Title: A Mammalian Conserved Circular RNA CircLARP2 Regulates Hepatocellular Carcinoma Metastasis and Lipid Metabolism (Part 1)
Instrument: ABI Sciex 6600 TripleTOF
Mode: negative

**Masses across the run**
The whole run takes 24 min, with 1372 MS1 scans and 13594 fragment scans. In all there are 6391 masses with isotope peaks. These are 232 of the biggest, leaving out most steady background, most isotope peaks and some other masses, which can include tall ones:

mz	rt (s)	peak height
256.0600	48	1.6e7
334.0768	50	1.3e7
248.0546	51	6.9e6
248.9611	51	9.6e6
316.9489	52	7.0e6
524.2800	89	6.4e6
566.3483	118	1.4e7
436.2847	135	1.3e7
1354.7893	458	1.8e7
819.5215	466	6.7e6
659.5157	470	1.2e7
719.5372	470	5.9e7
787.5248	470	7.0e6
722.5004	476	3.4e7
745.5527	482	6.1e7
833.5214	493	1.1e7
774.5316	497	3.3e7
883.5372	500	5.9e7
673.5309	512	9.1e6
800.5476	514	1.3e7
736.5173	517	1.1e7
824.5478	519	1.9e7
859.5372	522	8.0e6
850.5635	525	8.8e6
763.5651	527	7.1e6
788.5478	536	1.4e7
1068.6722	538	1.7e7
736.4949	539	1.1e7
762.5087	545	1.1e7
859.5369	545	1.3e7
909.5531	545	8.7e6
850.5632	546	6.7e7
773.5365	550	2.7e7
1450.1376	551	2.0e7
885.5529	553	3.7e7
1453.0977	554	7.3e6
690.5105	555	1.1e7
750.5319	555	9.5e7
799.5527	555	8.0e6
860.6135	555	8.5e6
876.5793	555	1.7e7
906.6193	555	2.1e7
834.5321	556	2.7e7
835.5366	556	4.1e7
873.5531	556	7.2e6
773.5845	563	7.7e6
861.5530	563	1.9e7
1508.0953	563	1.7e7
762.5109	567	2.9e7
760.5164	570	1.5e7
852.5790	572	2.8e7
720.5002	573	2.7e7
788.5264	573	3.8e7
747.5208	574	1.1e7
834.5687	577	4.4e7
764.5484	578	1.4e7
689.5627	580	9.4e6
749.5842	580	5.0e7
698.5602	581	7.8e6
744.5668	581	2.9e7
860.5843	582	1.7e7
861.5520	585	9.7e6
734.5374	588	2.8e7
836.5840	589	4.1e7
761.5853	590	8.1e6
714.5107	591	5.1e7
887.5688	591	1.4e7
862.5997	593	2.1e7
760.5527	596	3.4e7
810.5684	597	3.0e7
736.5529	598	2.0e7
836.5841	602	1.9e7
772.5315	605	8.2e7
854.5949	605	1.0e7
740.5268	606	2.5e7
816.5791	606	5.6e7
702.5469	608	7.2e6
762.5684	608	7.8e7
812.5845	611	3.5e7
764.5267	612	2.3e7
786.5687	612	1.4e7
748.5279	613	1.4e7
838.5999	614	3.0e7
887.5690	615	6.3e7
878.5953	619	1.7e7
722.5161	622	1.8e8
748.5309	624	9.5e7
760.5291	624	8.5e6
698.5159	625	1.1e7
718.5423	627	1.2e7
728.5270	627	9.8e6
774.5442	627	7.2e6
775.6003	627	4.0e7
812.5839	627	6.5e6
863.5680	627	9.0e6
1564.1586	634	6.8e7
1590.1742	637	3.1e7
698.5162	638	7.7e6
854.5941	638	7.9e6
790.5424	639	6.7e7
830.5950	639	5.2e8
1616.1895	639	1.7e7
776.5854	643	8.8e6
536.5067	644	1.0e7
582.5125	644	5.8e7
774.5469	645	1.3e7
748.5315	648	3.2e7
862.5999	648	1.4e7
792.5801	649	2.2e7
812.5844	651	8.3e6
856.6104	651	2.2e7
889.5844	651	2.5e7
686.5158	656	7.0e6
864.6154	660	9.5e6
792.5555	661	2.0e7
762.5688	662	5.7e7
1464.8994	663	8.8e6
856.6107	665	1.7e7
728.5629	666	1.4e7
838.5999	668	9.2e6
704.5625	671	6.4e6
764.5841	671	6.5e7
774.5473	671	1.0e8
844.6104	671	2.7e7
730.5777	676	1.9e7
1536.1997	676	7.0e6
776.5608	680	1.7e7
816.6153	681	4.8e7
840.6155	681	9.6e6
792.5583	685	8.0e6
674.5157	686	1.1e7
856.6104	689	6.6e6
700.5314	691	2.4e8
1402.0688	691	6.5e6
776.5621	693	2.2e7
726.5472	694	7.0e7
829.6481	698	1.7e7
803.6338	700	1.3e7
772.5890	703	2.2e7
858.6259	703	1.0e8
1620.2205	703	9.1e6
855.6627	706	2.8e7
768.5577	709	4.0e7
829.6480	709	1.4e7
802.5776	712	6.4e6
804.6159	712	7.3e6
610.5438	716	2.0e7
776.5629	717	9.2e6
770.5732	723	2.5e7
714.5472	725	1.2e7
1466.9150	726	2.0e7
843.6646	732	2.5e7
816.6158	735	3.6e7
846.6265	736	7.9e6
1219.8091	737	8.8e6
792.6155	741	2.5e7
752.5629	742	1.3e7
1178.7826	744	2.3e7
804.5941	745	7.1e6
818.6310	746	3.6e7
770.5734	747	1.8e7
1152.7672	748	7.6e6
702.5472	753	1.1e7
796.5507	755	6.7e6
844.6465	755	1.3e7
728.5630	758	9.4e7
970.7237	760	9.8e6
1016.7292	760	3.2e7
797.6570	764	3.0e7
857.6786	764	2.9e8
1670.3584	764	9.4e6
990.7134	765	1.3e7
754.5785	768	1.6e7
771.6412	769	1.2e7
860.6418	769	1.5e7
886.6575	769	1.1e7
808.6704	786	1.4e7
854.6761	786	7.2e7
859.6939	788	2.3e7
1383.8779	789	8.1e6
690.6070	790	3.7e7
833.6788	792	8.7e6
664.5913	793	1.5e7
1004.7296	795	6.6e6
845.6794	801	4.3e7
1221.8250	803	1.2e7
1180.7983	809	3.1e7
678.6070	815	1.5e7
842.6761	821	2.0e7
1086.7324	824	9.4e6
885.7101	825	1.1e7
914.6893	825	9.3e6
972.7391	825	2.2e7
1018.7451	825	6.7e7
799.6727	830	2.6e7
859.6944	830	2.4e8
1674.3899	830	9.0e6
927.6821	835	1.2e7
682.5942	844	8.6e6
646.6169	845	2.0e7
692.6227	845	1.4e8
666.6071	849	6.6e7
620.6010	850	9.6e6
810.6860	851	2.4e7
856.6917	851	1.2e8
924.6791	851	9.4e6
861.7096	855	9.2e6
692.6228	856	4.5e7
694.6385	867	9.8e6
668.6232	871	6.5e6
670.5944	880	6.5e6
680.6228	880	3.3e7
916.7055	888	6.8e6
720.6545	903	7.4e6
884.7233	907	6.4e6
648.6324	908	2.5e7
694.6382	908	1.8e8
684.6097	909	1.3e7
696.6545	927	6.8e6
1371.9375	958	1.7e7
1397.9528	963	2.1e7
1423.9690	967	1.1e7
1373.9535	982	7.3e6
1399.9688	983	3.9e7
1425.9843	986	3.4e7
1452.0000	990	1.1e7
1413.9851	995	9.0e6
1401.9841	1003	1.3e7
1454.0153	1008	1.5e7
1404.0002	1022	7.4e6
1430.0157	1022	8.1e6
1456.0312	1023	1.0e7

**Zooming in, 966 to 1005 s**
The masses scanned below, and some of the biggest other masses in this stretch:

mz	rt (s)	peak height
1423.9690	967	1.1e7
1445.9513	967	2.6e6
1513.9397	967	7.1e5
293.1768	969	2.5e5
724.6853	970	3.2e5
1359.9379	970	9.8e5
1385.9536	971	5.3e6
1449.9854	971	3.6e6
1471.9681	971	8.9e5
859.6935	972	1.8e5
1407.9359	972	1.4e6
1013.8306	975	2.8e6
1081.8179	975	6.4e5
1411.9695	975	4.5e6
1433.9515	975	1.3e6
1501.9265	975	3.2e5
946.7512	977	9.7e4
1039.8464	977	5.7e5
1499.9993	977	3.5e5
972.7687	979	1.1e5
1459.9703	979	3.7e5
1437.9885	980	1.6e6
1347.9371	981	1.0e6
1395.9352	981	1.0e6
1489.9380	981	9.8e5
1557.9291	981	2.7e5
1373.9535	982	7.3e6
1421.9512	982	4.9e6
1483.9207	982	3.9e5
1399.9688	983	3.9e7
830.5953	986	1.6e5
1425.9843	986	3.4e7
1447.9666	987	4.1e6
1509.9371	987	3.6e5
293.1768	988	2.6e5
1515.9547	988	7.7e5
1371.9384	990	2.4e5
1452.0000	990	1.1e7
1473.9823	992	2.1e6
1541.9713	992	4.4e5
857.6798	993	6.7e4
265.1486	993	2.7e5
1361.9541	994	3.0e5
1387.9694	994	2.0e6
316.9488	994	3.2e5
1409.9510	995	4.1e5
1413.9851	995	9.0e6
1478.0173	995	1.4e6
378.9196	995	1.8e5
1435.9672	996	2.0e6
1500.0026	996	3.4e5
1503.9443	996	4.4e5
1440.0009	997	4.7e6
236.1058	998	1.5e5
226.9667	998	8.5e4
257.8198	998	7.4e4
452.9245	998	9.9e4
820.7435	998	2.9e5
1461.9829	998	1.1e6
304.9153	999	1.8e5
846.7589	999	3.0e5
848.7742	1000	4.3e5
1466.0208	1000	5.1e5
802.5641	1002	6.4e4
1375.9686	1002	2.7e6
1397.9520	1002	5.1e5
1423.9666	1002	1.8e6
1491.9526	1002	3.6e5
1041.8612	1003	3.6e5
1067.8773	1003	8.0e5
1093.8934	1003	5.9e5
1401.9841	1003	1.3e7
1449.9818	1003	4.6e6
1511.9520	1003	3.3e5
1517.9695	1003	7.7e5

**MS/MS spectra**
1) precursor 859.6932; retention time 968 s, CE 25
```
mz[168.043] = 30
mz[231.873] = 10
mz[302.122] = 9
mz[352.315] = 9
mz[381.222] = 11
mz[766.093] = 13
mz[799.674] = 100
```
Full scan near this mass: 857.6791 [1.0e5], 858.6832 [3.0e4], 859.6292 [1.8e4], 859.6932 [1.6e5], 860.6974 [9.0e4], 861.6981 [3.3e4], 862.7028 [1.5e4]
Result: Level 3: SM 42:1;O2 | C47H95N2O6P | [M+HCOO]-.
Peak formulas, by exact mass:
168.043 C4H11NO4P-
381.222 C21H34O4P-
799.674 C46H92N2O6P- (C2H4O2 lost)

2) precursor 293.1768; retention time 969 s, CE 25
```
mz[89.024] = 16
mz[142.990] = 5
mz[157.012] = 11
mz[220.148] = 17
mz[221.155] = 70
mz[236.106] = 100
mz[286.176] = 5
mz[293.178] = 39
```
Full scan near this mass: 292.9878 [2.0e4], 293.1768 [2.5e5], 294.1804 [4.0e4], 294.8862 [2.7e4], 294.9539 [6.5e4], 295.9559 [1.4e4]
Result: C17H25O4-; most likely C17H26O4 as [M-H]-. No structure assigned.
Peak formulas, by exact mass:
89.024 C3H5O3-
220.148 C14H20O2-•
221.155 C14H21O2- (C3H4O2 lost)
236.106 C13H16O4-•
293.178 C17H25O4- precursor

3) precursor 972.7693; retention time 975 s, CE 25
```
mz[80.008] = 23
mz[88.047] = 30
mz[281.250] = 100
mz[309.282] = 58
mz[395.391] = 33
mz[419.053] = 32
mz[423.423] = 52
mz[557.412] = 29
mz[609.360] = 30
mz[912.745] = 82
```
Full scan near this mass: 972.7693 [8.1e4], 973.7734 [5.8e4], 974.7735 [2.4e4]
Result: phosphatidylcholine; PC 20:1_26:0; C54H106NO8P; [M+HCOO]-.
Peak formulas, by exact mass:
281.250 C18H33O2-
395.391 C26H51O2-
423.423 C28H55O2-
912.745 C53H103NO8P- (C2H4O2 lost)

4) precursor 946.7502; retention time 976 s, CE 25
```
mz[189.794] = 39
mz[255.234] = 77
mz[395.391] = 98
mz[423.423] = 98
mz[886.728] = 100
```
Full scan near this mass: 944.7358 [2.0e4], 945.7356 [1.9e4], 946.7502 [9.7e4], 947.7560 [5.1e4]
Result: Tentative composition C53H105NO10P-. A better scan would help confirm this.
Peak formulas, by exact mass:
255.234 C16H31O2-
395.391 C26H51O2-
423.423 C28H55O2-
886.728 C51H101NO8P- (C2H4O2 lost)

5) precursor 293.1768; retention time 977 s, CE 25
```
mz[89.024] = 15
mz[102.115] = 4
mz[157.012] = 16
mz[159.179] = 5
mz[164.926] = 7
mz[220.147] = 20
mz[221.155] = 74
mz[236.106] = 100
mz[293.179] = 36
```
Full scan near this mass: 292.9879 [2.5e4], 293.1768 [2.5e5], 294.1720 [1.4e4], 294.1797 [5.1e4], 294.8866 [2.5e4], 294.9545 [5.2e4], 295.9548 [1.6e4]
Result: C17H25O4-; most likely C17H26O4 as [M-H]-. No structure assigned.
Peak formulas, by exact mass:
220.147 C14H20O2-•
221.155 C14H21O2- (C3H4O2 lost)
236.106 C13H16O4-•
293.179 C17H25O4- precursor

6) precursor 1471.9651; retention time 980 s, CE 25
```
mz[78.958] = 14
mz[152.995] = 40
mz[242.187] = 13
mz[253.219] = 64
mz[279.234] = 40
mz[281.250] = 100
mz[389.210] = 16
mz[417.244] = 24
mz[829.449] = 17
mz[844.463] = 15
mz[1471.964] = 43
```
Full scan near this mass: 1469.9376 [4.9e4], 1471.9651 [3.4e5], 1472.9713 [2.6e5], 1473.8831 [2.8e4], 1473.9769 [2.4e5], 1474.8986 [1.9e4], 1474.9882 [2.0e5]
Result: Tentatively the lipid CL 74:10 (C83H142O17P2, [M-H]-). A better scan would help confirm this.
Peak formulas, by exact mass:
279.234 C18H31O2-
281.250 C18H33O2-
389.210 C19H34O6P-
417.244 C28H33O3-
1471.964 C83H141O17P2- precursor

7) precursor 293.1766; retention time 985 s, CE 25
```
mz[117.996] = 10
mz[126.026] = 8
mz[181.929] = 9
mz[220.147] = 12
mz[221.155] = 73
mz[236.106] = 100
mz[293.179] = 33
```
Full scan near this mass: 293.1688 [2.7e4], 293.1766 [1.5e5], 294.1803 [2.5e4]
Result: C17H25O4-; most likely C17H26O4 as [M-H]-. No structure assigned.
Peak formulas, by exact mass:
220.147 C14H20O2-•
221.155 C14H21O2- (C3H4O2 lost)
236.106 C13H16O4-•
293.179 C17H25O4- precursor
Structure candidates for C17H26O4 [M-H]-, most likely first:
18% CC(C)(C)C1=CC(O)(CCC(=O)O)C=C(C(C)(C)C)C1=O
4% CCOC(=O)C1=CC(O)(C(C)(C)C)C(=O)C(C(C)(C)C)=C1
4% (3,5-ditert-butyl-4-hydroxyphenyl) 3-hydroxypropanoate, CC(C)(C)c1cc(OC(=O)CCO)cc(C(C)(C)C)c1O
74% other

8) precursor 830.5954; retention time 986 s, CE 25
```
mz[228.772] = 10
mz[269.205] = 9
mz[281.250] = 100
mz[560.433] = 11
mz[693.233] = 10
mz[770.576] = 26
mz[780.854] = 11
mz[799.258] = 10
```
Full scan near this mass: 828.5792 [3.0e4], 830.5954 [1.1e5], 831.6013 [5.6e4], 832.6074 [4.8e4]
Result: Lipid: PC 18:1_18:1 (C44H84NO8P, [M+HCOO]-).
Peak formulas, by exact mass:
281.250 C18H33O2-
560.433 C34H58NO5-

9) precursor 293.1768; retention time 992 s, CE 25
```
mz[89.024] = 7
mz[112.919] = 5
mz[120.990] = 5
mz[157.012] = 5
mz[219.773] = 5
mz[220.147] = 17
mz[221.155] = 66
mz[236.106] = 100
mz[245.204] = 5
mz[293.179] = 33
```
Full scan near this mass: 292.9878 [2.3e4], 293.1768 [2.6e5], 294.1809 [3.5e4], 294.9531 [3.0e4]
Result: C17H25O4-; most likely C17H26O4 as [M-H]-. No structure assigned.
Peak formulas, by exact mass:
220.147 C14H20O2-•
221.155 C14H21O2- (C3H4O2 lost)
236.106 C13H16O4-•
293.179 C17H25O4- precursor
Structure candidates for C17H26O4 [M-H]-, most likely first:
18% CC(C)(C)C1=CC(O)(CCC(=O)O)C=C(C(C)(C)C)C1=O
4% CCOC(=O)C1=CC(O)(C(C)(C)C)C(=O)C(C(C)(C)C)=C1
4% (3,5-ditert-butyl-4-hydroxyphenyl) 3-hydroxypropanoate, CC(C)(C)c1cc(OC(=O)CCO)cc(C(C)(C)C)c1O
74% other

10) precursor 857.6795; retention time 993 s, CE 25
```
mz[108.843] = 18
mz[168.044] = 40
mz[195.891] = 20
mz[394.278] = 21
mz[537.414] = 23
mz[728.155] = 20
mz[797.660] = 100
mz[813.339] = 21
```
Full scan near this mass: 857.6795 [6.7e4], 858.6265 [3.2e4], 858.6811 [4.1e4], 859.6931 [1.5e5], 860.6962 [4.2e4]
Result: SM 42:2;O2, C47H93N2O6P, [M+HCOO]-; sphingomyelin by its class-specific fragments.
Peak formulas, by exact mass:
168.044 C4H11NO4P-

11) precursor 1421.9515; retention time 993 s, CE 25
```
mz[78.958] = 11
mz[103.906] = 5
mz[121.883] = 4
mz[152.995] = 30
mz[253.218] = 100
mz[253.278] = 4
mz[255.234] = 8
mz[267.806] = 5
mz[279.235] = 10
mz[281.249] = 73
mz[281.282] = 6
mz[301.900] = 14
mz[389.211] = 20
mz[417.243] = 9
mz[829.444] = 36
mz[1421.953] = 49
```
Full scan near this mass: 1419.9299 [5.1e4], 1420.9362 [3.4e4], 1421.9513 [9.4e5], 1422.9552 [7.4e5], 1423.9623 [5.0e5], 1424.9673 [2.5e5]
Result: Tentative composition C77H140NaO17P2-. Another ion of the same compound would help confirm this.
Peak formulas, by exact mass:
78.958 O3P-
253.218 C16H29O2-
255.234 C16H31O2-
279.235 C18H31O2-
281.249 C18H33O2-
1421.953 C77H140NaO17P2- precursor

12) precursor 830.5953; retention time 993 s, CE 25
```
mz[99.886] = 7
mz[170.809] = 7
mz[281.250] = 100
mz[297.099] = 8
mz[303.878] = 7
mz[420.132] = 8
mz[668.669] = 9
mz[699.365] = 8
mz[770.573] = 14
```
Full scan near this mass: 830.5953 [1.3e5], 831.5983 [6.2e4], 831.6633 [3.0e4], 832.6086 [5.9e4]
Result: Lipid: PC 18:1_18:1 (C44H84NO8P, [M+HCOO]-). Chain lengths come from the fragments; sn-positions and double-bond positions are open.
Peak formulas, by exact mass:
281.250 C18H33O2-
297.099 C14H17O7-
770.573 C43H81NO8P- (C2H4O2 lost)

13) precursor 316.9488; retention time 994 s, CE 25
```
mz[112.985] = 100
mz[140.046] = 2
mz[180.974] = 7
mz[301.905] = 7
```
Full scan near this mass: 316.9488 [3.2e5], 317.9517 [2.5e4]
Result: Likely inorganic or metal-containing ion.

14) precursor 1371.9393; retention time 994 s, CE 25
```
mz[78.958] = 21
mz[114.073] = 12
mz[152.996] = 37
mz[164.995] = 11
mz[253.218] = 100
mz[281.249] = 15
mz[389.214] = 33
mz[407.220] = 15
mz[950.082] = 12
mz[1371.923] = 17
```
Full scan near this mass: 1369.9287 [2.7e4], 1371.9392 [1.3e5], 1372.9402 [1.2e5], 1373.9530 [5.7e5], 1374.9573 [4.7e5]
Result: Tentative composition C75H137O17P2-.
Peak formulas, by exact mass:
152.996 C3H6O5P-
253.218 C16H29O2-
281.249 C18H33O2-
389.214 C26H29O3-
1371.923 C75H137O17P2- precursor

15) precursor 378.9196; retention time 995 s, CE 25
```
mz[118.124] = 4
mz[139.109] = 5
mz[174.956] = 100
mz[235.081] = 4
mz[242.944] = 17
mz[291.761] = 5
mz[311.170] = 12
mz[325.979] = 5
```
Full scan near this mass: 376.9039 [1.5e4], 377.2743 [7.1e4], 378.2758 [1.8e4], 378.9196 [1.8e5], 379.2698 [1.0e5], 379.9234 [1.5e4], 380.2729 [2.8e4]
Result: Likely inorganic or metal-containing ion. A better scan would help confirm this.

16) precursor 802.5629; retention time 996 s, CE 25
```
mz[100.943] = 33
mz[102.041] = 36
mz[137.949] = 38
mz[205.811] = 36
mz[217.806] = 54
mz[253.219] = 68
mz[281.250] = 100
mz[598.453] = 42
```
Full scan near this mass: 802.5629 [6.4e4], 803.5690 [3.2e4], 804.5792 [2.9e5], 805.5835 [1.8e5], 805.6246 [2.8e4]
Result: Tentative composition C43H81NO10P-.

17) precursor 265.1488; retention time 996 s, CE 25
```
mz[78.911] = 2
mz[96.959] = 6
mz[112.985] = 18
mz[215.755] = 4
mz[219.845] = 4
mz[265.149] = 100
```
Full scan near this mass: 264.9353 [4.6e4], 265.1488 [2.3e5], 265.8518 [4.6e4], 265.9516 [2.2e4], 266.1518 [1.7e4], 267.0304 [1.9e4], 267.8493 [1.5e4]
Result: Tentative composition C12H25O4S-.

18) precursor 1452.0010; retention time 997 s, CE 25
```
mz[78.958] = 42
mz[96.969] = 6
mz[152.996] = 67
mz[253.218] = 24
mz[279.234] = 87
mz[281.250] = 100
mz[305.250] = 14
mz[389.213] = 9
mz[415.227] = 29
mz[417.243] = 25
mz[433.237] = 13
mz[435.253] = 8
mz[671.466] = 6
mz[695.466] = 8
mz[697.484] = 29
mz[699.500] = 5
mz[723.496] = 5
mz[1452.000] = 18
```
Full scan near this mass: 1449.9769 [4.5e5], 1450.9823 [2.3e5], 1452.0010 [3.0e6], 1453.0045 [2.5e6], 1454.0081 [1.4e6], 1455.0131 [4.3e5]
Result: Tentative composition C81H145O17P2-.
Peak formulas, by exact mass:
152.996 C3H6O5P-
253.218 C16H29O2-
279.234 C18H31O2-
281.250 C18H33O2-
305.250 C20H33O2-
389.213 C26H29O3-
415.227 C21H36O6P-
417.243 C21H38O6P-
433.237 C21H38O7P-
435.253 C21H40O7P-
1452.000 C81H145O17P2- precursor

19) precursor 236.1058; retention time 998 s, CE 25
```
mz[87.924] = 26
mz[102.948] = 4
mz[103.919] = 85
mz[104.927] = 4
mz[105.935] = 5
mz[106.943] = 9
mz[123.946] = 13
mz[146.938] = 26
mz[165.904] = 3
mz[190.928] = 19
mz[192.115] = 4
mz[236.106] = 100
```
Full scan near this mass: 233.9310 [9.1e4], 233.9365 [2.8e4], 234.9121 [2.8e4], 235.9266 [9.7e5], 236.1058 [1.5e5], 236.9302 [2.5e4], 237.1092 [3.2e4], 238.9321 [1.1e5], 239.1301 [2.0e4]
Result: Likely inorganic or metal-containing ion. The spectrum may be mixed.

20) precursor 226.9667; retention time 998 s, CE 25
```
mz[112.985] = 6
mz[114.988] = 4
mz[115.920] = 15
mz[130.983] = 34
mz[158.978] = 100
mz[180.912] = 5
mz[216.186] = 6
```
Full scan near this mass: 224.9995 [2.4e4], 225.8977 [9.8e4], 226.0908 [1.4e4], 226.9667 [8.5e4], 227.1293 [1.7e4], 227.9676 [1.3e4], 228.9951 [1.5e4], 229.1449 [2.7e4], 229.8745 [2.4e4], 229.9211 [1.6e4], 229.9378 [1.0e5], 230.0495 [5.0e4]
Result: Likely inorganic or metal-containing ion.

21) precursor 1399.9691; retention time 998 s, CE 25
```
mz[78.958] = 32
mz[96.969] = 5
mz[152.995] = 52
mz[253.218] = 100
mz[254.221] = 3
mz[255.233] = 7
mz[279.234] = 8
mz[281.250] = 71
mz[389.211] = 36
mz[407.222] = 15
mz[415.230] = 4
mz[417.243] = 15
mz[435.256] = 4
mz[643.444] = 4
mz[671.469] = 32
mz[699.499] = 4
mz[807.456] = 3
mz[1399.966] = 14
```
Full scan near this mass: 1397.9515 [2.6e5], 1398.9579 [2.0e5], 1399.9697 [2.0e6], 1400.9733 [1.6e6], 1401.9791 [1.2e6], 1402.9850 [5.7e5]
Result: Tentative composition C77H141O17P2-. A better scan would help confirm this.
Peak formulas, by exact mass:
152.995 C3H6O5P-
253.218 C16H29O2-
255.233 C16H31O2-
279.234 C18H31O2-
281.250 C18H33O2-
389.211 C19H34O6P-
407.222 C19H36O7P-
417.243 C21H38O6P-
435.256 C28H35O4-
1399.966 C77H141O17P2- precursor

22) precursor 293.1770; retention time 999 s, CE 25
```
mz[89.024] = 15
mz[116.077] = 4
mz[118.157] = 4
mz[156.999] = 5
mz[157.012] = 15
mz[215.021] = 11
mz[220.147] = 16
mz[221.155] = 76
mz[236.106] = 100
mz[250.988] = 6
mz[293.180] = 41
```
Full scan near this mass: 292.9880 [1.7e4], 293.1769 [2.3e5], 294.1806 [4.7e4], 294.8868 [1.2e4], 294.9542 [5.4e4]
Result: C17H25O4-; most likely C17H26O4 as [M-H]-. No structure assigned.
Peak formulas, by exact mass:
220.147 C14H20O2-•
221.155 C14H21O2- (C3H4O2 lost)
236.106 C13H16O4-•
293.180 C17H25O4- precursor

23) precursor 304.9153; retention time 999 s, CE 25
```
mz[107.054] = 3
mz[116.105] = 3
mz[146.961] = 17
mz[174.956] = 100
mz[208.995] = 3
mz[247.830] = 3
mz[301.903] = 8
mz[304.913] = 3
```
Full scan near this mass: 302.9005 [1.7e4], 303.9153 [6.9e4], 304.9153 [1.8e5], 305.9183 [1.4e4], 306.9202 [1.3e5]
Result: Likely inorganic or metal-containing ion.

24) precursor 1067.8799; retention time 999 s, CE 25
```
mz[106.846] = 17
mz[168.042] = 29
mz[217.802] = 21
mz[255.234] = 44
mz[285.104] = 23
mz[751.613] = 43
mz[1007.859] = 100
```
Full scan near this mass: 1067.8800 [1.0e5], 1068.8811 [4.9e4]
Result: Mass differences fit C2H4O2 to 1007.859.

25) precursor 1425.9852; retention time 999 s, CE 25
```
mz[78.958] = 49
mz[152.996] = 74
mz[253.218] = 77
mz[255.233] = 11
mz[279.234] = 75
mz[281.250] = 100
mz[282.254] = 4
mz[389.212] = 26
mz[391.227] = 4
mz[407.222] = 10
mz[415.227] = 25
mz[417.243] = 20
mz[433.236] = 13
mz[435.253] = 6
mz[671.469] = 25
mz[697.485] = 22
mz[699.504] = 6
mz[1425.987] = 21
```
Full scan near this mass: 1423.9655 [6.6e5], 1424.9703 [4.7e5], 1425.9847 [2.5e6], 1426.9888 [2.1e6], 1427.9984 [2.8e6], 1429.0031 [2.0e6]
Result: Tentative composition C79H143O17P2-. Class: Glycerophospholipids.
Peak formulas, by exact mass:
152.996 C3H6O5P-
253.218 C16H29O2-
255.233 C16H31O2-
279.234 C18H31O2-
281.250 C18H33O2-
389.212 C19H34O6P-
391.227 C19H36O6P-
407.222 C19H36O7P-
415.227 C21H36O6P-
417.243 C21H38O6P-
433.236 C21H38O7P-
435.253 C21H40O7P-
1425.987 C79H143O17P2- precursor

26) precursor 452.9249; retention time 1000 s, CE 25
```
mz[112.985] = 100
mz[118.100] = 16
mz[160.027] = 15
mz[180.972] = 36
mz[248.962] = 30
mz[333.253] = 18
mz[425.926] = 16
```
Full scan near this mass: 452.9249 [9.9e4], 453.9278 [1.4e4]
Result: Likely inorganic or metal-containing ion.

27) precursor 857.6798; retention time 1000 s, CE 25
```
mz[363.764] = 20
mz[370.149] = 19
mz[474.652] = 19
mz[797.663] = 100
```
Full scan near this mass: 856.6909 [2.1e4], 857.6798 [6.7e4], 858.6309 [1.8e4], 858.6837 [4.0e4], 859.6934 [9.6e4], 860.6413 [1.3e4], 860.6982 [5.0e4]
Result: Tentative composition C48H94N2O8P-. A better scan would help confirm this.

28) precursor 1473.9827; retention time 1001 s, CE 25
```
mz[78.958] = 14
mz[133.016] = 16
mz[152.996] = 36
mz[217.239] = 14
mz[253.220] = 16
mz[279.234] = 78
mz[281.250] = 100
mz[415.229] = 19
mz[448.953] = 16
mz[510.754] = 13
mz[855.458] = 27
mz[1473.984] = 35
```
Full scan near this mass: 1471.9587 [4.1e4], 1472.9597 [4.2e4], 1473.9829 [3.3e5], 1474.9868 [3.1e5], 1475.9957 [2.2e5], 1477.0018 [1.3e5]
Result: Tentative composition C83H143O17P2-.
Peak formulas, by exact mass:
152.996 C3H6O5P-
279.234 C18H31O2-
281.250 C18H33O2-
415.229 C28H31O3-
1473.984 C83H143O17P2- precursor

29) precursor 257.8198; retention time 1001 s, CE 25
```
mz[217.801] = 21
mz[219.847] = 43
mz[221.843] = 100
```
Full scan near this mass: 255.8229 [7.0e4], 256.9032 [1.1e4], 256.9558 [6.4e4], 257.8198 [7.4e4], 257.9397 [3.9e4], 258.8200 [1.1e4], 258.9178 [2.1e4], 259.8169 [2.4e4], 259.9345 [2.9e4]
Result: Likely inorganic or metal-containing ion.

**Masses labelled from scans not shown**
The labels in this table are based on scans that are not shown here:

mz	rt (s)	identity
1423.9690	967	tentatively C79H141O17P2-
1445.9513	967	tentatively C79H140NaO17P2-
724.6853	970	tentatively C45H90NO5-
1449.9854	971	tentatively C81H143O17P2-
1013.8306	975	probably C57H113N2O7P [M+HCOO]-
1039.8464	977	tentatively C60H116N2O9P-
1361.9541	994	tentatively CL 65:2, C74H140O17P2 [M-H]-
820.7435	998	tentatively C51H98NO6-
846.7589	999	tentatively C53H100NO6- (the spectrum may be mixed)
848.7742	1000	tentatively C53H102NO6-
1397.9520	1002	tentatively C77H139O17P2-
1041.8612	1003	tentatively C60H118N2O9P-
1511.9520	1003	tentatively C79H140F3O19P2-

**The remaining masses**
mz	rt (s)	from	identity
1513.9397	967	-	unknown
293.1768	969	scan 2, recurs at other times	probably C17H26O4 [M-H]- (perhaps background, or a peak's tail)
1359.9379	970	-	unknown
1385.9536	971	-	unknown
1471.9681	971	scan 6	tentatively CL 74:10, C83H142O17P2 [M-H]-
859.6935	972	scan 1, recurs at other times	SM 42:1;O2, C47H95N2O6P [M+HCOO]- (perhaps background, or a peak's tail)
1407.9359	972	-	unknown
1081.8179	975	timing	probably [M+HCOO+HCOONa]- of the molecule that gives 1013.8306 (C57H113N2O7P)
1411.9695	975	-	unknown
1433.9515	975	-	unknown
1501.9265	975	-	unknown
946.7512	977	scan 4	tentatively C53H105NO10P-
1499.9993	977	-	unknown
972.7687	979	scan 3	PC 20:1_26:0, C54H106NO8P [M+HCOO]-
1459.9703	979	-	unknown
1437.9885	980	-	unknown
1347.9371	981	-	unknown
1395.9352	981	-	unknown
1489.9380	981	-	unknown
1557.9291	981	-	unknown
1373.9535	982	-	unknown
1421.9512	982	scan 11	tentatively C77H140NaO17P2-
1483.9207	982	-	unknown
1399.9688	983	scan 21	tentatively C77H141O17P2-
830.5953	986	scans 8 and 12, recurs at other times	PC 18:1_18:1, C44H84NO8P [M+HCOO]- (perhaps background, or a peak's tail)
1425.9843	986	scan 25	tentatively C79H143O17P2-
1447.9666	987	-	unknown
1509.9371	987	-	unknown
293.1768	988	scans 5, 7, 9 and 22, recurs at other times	probably C17H26O4 [M-H]- (perhaps background, or a peak's tail)
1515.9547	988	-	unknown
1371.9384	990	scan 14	tentatively C75H137O17P2-
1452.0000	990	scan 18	tentatively C81H145O17P2-
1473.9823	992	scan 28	tentatively C83H143O17P2-
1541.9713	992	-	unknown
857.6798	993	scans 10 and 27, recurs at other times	SM 42:2;O2, C47H93N2O6P [M+HCOO]- (perhaps background, or a peak's tail)
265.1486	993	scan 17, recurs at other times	tentatively C12H25O4S- (perhaps background, or a peak's tail)
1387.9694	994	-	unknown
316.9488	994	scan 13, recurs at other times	probably an inorganic or metal-containing ion (perhaps background, or a peak's tail)
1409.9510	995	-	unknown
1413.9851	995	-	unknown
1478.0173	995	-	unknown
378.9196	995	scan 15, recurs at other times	probably an inorganic or metal-containing ion (perhaps background, or a peak's tail)
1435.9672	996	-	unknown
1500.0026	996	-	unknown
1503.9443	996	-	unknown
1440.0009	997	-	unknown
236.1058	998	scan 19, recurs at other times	probably an inorganic or metal-containing ion (perhaps background, or a peak's tail)
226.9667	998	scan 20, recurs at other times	probably an inorganic or metal-containing ion (perhaps background, or a peak's tail)
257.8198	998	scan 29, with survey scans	probably an isotope peak of 255.8229
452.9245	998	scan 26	probably an inorganic or metal-containing ion
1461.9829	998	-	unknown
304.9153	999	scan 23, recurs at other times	probably an inorganic or metal-containing ion (perhaps background, or a peak's tail)
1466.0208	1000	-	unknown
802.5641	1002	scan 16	tentatively C43H81NO10P-
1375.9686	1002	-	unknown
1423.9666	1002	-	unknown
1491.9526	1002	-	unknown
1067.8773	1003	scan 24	unknown
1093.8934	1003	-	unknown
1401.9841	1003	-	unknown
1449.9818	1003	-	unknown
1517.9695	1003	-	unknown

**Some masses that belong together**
- At 975 s, 2 masses probably come from one molecule, C57H113N2O7P: 1013.8306 [M+HCOO]- and 1081.8179 [M+HCOO+HCOONa]-.